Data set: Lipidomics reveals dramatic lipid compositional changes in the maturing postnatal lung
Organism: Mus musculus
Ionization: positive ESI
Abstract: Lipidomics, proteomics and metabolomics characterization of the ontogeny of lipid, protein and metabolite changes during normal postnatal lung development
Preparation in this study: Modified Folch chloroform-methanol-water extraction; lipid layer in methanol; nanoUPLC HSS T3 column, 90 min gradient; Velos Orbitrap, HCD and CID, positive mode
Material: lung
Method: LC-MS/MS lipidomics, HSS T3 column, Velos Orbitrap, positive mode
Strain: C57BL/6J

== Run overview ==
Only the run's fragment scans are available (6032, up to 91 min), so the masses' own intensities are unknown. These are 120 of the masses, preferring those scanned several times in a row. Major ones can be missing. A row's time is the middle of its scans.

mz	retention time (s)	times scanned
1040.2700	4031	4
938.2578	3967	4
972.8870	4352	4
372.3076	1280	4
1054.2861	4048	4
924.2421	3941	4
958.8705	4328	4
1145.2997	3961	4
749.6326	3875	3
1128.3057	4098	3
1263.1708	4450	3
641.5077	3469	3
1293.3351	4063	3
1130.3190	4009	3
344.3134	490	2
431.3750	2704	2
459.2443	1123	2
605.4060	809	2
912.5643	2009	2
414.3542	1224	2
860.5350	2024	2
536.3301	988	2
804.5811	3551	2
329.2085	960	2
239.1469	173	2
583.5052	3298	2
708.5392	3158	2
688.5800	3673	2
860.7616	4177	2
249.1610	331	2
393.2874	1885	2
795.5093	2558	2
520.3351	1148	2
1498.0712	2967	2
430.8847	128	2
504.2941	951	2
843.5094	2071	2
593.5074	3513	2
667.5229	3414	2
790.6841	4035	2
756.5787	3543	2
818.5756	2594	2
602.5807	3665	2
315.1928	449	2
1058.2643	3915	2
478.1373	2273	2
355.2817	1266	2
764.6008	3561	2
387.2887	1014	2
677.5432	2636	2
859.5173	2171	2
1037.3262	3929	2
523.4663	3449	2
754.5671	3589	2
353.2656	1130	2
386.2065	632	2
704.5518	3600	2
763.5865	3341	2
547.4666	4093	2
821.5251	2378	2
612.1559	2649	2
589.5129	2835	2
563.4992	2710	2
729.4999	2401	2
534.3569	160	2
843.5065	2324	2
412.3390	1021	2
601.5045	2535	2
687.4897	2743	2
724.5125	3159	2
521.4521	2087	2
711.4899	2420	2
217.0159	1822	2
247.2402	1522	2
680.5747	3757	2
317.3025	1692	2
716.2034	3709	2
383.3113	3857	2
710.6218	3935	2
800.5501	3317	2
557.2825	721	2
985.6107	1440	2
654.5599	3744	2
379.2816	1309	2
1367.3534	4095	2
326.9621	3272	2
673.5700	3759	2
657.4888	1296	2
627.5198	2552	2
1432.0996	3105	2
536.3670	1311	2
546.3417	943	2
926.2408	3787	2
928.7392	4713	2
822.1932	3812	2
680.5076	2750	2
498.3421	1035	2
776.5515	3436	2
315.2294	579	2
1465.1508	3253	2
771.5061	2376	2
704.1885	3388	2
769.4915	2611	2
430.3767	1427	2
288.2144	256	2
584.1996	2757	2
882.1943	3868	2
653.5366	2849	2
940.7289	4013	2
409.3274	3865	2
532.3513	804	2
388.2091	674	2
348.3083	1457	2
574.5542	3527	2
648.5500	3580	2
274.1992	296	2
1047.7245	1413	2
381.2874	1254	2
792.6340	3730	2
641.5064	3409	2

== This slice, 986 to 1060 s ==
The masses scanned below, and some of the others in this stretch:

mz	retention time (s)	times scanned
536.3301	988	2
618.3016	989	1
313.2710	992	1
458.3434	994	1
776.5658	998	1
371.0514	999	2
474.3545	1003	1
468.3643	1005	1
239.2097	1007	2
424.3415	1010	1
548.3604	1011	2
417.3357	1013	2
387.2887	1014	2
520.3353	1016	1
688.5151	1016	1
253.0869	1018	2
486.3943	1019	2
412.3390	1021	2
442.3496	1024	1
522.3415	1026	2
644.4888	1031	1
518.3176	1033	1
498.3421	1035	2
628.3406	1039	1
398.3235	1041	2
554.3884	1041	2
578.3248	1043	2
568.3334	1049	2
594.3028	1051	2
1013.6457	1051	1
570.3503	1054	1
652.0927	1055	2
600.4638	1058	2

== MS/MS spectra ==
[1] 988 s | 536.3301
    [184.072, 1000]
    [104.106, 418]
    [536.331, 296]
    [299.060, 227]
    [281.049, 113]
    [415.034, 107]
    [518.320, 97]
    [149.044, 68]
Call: Low-mass fragments fit 149.044 C5H9O5+, 104.106 C5H14NO+. Possible markers: 104.106 (choline). Formula: undetermined. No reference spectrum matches.

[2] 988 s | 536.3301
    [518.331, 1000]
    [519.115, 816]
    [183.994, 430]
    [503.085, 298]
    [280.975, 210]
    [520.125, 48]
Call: Composition C26H51NO8P+; not identified further. A better scan would help confirm this. Much of the strong signal is not assigned to this ion.

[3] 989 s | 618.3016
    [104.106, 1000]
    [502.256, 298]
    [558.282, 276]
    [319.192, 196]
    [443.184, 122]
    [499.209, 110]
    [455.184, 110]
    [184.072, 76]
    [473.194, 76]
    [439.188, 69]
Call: Neutral losses: C2H4O2 to 558.282. Low-mass fragments fit 104.106 C5H14NO+. Possible markers: 104.106 (choline). Formula: undetermined. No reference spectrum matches.

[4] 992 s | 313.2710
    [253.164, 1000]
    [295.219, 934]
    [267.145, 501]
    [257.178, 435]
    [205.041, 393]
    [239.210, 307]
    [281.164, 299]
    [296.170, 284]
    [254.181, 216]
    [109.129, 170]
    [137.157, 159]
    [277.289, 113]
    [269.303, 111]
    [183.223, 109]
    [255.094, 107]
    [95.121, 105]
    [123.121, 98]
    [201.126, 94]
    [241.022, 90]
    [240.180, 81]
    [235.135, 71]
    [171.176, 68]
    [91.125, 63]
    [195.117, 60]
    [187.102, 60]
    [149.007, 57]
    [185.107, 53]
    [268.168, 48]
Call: Best ion formula, uncertain: C19H37O3+. A better scan would help confirm this. Much of the strong signal is not assigned to this ion.

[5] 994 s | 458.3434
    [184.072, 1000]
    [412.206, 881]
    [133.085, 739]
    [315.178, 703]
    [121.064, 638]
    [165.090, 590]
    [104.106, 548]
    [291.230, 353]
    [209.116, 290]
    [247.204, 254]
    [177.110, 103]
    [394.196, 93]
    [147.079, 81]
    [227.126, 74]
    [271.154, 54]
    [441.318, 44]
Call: Low-mass fragments fit 133.085 C6H13O3+, 121.064 C8H9O+, 104.106 C5H14NO+. Possible markers: 133.085 (polyethylene glycol unit), 104.106 (choline). Formula: undetermined. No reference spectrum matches.

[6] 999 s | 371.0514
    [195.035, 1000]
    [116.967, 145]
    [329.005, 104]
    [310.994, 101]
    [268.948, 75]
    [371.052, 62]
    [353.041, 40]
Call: Likely metal adduct ion.

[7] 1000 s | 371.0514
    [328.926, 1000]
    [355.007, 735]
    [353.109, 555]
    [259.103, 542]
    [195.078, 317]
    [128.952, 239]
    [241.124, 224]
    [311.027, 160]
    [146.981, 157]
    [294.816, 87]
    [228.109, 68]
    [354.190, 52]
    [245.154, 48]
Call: Likely metal adduct ion. A better scan would help confirm this.

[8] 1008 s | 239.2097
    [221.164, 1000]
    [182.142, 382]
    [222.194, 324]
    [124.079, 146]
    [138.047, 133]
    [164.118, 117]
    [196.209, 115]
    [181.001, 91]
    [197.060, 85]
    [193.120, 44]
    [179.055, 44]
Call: Composition C14H27N2O+; not identified further. A better scan would help confirm this. Much of the strong signal is not assigned to this ion.

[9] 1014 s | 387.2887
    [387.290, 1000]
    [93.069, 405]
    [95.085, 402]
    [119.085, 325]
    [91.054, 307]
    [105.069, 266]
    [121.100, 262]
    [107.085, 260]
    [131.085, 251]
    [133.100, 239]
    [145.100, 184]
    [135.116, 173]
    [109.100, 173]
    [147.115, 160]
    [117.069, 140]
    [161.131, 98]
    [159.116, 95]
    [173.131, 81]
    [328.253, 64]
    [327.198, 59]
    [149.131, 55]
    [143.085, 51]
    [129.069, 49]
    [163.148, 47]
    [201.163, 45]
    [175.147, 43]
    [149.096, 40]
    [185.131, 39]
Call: Low-mass fragments fit 173.131 C13H17+, 161.131 C12H17+, 159.116 C12H15+, 149.131 C11H17+, 149.096 C10H13O+, 147.115 C11H15+, 145.100 C11H13+, 143.085 C11H11+, 135.116 C10H15+, 133.100 C10H13+, 131.085 C10H11+, 129.069 C10H9+, 121.100 C9H13+, 119.085 C9H11+, 117.069 C9H9+, 109.100 C8H13+, 107.085 C8H11+, 105.069 C8H9+, 95.085 C7H11+, 93.069 C7H9+, 91.054 C7H7+. Possible markers: 91.054 (benzyl or tropylium). Formula candidates: C22H43O3S+, score 0.33. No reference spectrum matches.

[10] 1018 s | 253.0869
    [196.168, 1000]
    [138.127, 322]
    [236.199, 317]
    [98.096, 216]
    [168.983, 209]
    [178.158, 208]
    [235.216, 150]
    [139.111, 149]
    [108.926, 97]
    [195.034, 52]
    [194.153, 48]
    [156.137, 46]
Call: Low-mass fragments fit 139.111 C9H15O+. Formula: undetermined. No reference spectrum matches.

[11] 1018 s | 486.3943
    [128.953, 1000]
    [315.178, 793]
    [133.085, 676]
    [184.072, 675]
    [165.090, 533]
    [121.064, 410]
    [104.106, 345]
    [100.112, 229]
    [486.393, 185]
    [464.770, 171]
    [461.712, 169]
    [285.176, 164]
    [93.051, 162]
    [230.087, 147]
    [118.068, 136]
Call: Low-mass fragments fit 133.085 C6H13O3+, 121.064 C8H9O+, 104.106 C5H14NO+. Possible markers: 133.085 (polyethylene glycol unit), 104.106 (choline). Formula: undetermined. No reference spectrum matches.

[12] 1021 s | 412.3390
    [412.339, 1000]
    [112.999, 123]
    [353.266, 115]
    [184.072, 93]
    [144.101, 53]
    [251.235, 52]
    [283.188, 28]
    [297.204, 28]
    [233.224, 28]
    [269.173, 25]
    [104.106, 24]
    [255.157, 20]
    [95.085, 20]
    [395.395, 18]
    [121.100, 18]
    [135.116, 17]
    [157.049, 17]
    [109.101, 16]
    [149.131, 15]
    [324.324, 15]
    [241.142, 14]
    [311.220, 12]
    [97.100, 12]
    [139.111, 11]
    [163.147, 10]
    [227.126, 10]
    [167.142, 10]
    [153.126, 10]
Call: Neutral losses: C3H9N to 353.266. Low-mass fragments fit 167.142 C11H19O+, 163.147 C12H19+, 157.049 C7H9O4+, 153.126 C10H17O+, 149.131 C11H17+, 144.101 C7H14NO2+, 139.111 C9H15O+, 135.116 C10H15+, 121.100 C9H13+, 109.101 C8H13+, 104.106 C5H14NO+, 97.100 C7H13+, 95.085 C7H11+. Possible markers: 104.106 (choline). Formula: undetermined. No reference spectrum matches.

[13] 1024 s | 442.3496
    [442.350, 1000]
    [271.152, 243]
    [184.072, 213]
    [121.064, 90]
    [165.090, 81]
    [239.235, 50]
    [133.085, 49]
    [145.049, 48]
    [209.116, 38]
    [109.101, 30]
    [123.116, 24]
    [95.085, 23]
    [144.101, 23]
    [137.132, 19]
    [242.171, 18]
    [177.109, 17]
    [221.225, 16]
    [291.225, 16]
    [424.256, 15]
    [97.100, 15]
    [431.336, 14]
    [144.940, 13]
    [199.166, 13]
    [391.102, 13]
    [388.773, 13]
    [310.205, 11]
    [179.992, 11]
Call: Low-mass fragments fit 145.049 C6H9O4+, 144.101 C7H14NO2+, 133.085 C6H13O3+, 123.116 C9H15+, 121.064 C8H9O+, 109.101 C8H13+, 97.100 C7H13+, 95.085 C7H11+. Possible markers: 133.085 (polyethylene glycol unit). Formula: undetermined. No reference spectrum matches.

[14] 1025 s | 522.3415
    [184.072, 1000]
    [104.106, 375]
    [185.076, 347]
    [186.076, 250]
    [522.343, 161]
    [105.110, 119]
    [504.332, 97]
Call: Tentatively the lipid LPC 18:2 (C26H50NO7P, [M+H]+). The selected precursor is its M+2 isotope peak.

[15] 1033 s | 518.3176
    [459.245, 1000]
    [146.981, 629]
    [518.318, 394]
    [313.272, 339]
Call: Tentatively the lipid LPC 16:0 (C24H50NO7P, [M+Na]+).
Annotated peaks:
- 518.318 = precursor
- 459.245 = C21H41NaO7P+ (loss of C3H9N)
- 313.272 = C19H37O3+
- 146.981 = C2H5NaO4P+

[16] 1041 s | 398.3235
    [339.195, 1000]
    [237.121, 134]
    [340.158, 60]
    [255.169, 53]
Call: Composition C23H44NO4+; not identified further. A better scan would help confirm this. Much of the strong signal is not assigned to this ion.

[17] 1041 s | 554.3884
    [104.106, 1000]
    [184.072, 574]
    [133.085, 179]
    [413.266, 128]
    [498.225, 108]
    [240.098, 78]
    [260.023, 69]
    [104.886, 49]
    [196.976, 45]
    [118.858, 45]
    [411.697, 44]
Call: Low-mass fragments fit 133.085 C6H13O3+, 104.106 C5H14NO+. Possible markers: 133.085 (polyethylene glycol unit), 104.106 (choline). Formula: undetermined. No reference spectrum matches.

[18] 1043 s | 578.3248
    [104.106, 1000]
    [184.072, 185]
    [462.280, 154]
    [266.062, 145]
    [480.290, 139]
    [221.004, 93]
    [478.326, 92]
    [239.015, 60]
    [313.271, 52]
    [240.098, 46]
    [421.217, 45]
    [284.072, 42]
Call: Low-mass fragments fit 104.106 C5H14NO+. Possible markers: 104.106 (choline). Formula candidates: C29H49NNaO9+, score 0.17. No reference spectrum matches.

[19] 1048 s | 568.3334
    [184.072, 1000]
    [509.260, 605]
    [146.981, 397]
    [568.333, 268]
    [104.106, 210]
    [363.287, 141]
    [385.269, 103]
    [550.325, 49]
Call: Tentatively the lipid LPC 22:6 (C30H50NO7P, [M+H]+). A better scan would help confirm this.
Annotated peaks:
- 568.333 = precursor
- 550.325 = C30H49NO6P+ (loss of H2O)
- 385.269 = C18H42O6P+
- 363.287 = C23H39O3+
- 184.072 = C5H15NO4P+
- 104.106 = C5H14NO+

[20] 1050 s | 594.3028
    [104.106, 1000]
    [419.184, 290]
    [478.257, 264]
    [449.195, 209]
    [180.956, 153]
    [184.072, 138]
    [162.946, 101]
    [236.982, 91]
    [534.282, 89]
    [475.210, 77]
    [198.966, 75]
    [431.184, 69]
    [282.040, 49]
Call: Low-mass fragments fit 104.106 C5H14NO+. Possible markers: 104.106 (choline). Formula candidates: C29H49NNaO8S+, score 0.10. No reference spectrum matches.

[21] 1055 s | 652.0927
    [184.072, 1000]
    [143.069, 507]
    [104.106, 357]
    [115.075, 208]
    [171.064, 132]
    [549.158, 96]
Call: Low-mass fragments fit 143.069 C7H11O3+, 115.075 C6H11O2+, 104.106 C5H14NO+. Possible markers: 104.106 (choline). Formula: undetermined. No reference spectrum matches.

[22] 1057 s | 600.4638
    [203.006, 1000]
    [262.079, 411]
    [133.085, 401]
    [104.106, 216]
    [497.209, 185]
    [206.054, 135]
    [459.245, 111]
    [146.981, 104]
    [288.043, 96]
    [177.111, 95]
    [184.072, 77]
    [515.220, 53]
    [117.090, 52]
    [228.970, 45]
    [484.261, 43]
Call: Low-mass fragments fit 133.085 C6H13O3+, 117.090 C6H13O2+, 104.106 C5H14NO+. Possible markers: 133.085 (polyethylene glycol unit), 104.106 (choline). Formula: undetermined. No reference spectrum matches.

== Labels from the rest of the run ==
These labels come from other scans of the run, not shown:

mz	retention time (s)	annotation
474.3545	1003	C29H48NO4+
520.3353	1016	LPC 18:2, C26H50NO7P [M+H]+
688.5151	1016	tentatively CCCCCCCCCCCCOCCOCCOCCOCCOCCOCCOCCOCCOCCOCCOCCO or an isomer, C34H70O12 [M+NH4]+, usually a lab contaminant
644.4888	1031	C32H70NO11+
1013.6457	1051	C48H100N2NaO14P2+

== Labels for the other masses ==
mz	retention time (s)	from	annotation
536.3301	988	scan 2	probably C26H51NO8P+ (the spectrum may be mixed)
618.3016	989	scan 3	unassigned
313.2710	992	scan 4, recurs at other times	tentatively C19H37O3+ (the spectrum may be mixed) (perhaps background, or a peak's tail)
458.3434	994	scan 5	unassigned
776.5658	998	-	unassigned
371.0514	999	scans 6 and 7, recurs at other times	probably a metal adduct ion (perhaps background, or a peak's tail)
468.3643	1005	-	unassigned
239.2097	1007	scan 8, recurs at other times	probably C14H27N2O+ (the spectrum may be mixed) (perhaps background, or a peak's tail)
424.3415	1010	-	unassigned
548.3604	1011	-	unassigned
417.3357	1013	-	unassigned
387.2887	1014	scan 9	unassigned
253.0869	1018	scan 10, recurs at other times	unassigned (perhaps background, or a peak's tail)
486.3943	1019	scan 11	unassigned
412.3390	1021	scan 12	unassigned
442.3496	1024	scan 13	unassigned
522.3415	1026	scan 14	perhaps an isotope peak of C26H51NO7P+
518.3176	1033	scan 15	tentatively LPC 16:0, C24H50NO7P [M+Na]+
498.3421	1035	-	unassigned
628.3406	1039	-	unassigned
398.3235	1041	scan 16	probably C23H44NO4+ (the spectrum may be mixed)
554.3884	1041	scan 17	unassigned
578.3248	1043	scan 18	unassigned
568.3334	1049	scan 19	tentatively LPC 22:6, C30H50NO7P [M+H]+
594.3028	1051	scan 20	unassigned
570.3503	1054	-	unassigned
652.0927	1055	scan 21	unassigned
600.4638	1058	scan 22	unassigned